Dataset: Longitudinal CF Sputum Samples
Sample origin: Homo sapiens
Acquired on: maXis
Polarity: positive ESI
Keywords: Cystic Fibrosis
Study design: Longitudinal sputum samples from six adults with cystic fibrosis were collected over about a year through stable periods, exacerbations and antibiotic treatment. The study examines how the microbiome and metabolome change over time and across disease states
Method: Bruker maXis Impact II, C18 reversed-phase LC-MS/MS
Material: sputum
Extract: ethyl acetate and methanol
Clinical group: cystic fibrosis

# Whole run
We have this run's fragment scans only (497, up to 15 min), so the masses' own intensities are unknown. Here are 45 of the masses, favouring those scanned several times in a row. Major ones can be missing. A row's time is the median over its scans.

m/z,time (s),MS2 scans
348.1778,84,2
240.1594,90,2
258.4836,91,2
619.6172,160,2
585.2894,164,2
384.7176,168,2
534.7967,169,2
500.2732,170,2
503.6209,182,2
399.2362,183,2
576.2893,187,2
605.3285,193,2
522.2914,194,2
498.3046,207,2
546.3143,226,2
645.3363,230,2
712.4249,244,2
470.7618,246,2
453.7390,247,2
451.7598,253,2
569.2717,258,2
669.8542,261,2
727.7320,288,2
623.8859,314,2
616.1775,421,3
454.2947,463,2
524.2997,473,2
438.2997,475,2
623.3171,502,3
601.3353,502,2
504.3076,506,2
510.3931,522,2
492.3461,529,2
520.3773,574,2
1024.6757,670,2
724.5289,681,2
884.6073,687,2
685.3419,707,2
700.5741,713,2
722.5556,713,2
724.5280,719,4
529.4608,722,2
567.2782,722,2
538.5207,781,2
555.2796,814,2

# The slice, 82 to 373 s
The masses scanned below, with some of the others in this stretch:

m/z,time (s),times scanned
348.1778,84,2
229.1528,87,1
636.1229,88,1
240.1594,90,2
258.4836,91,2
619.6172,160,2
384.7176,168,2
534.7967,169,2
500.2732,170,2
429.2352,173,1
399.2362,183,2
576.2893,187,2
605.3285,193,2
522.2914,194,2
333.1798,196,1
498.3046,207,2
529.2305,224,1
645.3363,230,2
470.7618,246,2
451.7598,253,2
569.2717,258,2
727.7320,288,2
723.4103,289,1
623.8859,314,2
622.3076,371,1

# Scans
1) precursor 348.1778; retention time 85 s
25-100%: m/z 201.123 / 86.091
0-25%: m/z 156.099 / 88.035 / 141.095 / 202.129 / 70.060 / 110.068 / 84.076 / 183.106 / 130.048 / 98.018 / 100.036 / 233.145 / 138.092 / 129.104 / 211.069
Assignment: C14H26N3O7+; most likely C14H25N3O7 as [M+H]+. No structure assigned. Confidence 0.96. Likely class: Polypeptides.
Fragment ions: 138.092: C8H12NO+; 201.123: C9H17N2O3+
Chance of each structure for C14H25N3O7 [M+H]+: Asp-Leu-Thr, CC(C)CC(NC(=O)C(N)CC(=O)O)C(=O)NC(C(=O)O)C(C)O 0.06; Asp-Ile-Thr, CCC(C)C(NC(=O)C(N)CC(=O)O)C(=O)NC(C(=O)O)C(C)O 0.06; not listed 0.88

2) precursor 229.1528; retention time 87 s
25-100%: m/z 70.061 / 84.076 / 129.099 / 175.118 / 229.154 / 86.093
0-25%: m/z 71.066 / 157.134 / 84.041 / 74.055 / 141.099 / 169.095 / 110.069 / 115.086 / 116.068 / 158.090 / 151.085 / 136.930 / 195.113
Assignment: By mass alone: 157.134 C8H17N2O+, 115.086 C5H11N2O+.

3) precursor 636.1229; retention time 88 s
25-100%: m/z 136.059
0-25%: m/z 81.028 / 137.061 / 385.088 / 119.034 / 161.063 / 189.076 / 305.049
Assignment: C20H28N7O13P2+; most likely C20H27N7O13P2 as [M+H]+. No structure assigned. Confidence 0.93.
Fragment ions: 119.034: C4H7O4+
Chance of each structure for C20H27N7O13P2 [M+H]+: Cc1cn(C2CC(O)C(COP(=O)(O)OC3CC(n4cnc5c(N)ncnc54)OC3COP(=O)(O)O)O2)c(=O)[nH]c1=O 0.12; Cc1cn(C2CC(OP(=O)(O)OCC3OC(n4cnc5c(N)ncnc54)CC3O)C(COP(=O)(O)O)O2)c(=O)[nH]c1=O 0.03; not listed 0.85

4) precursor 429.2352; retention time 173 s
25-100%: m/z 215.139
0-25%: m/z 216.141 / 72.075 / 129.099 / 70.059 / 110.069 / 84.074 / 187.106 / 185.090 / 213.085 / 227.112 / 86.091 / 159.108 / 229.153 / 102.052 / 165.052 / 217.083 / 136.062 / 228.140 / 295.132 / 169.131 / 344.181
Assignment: C19H33N4O7+; most likely C19H32N4O7 as [M+H]+. No structure assigned. Confidence 0.92.
Fragment ions: 215.139: C10H19N2O3+; 217.083: C8H13N2O5+; 227.112: C8H19O7+; 344.181: C15H26N3O6+ (loss of C4H7NO)
Chance of each structure for C19H32N4O7 [M+H]+: CC(C)C(N)C(=O)NC(CC(=O)O)C(=O)N1CCCC1C(=O)NC(C(=O)O)C(C)C (in silico) 0.18; CC(C)C(NC(=O)C1CCCN1C(=O)C(NC(=O)C(N)CC(=O)O)C(C)C)C(=O)O (in silico) 0.03; not listed 0.79

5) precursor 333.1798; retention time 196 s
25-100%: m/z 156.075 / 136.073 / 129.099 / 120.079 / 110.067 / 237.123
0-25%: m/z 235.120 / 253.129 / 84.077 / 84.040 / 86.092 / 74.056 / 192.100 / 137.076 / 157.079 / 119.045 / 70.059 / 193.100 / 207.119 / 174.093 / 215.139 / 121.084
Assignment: The ion is C16H26N2NaO4+. Another ion of the same compound would help confirm this. Confidence 0.95.
Fragment ions: 119.045: C3H7N2O3+; 136.073: C6H11NNaO+; 192.100: C9H15NNaO2+; 215.139: C10H19N2O3+; 237.123: C12H17N2O3+ (loss of C4H9NaO)

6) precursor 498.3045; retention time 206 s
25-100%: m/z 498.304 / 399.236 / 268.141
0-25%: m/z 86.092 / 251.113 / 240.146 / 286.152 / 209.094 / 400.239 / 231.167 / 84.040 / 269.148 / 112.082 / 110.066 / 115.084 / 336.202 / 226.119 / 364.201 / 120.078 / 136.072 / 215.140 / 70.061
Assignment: C22H40N7O6+; most likely C22H39N7O6 as [M+H]+. No structure assigned. Confidence 0.96.
Fragment ions: 136.072: C3H10N3O3+; 209.094: C13H11N3+•; 215.140: C10H19N2O3+; 226.119: C10H16N3O3+; 251.113: C11H15N4O3+; 268.141: C11H18N5O3+; 269.148: C11H19N5O3+•; 286.152: C11H20N5O4+; 336.202: C16H26N5O3+; 399.236: C17H31N6O5+ (loss of C5H9NO); 498.304: C22H40N7O6+ precursor
Chance of each structure for C22H39N7O6 [M+H]+: CC(C)CC(NC(=O)C(CCCNC(=N)N)NC(=O)C1CCC(=O)N1)C(=O)NC(C(=O)O)C(C)C (in silico) 0.12; CCC(C)C(NC(=O)C(CCCNC(=N)N)NC(=O)C1CCC(=O)N1)C(=O)NC(C(=O)O)C(C)C (in silico) 0.05; not listed 0.83

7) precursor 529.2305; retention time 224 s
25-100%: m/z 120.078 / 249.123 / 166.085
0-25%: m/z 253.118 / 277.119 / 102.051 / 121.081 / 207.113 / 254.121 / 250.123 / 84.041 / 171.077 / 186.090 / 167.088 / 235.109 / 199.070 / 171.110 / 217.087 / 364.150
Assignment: C26H33N4O8+; most likely C26H32N4O8 as [M+H]+. No structure assigned. Confidence 0.99.
Fragment ions: 207.113: C11H15N2O2+; 249.123: C13H17N2O3+; 250.123: C17H16NO+; 253.118: C12H17N2O4+; 277.119: C14H17N2O4+
Chance of each structure for C26H32N4O8 [M+H]+: NC(Cc1ccccc1)C(=O)NC(CCC(=O)O)C(=O)NC(CO)C(=O)NC(Cc1ccccc1)C(=O)O (in silico) 0.22; not listed 0.78

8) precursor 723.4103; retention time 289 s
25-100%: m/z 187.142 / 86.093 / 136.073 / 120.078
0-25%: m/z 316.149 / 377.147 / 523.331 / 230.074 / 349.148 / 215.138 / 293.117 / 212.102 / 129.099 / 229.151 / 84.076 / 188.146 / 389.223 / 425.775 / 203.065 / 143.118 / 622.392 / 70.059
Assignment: By mass alone: 143.118 C7H15N2O+.

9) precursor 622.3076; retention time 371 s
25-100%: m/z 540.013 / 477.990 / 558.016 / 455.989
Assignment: Tentative composition C29H50O12P+. What was isolated is the M+1 isotope of that ion.

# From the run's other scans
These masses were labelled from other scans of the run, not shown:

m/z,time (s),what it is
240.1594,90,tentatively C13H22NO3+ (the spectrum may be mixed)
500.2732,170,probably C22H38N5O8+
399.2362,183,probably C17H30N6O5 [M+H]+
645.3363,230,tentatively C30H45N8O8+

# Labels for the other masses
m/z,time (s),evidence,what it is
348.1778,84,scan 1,probably C14H25N3O7 [M+H]+
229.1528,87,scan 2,no label
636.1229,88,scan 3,probably C20H27N7O13P2 [M+H]+
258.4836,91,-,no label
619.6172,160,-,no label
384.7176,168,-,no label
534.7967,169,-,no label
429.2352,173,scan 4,probably C19H32N4O7 [M+H]+
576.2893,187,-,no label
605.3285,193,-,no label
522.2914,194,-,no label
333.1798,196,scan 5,probably C16H26N2NaO4+
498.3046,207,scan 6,probably C22H39N7O6 [M+H]+
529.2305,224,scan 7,probably C26H32N4O8 [M+H]+
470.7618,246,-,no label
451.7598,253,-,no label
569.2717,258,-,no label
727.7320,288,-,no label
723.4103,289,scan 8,no label
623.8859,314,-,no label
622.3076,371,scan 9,perhaps an isotope peak of C29H50O12P+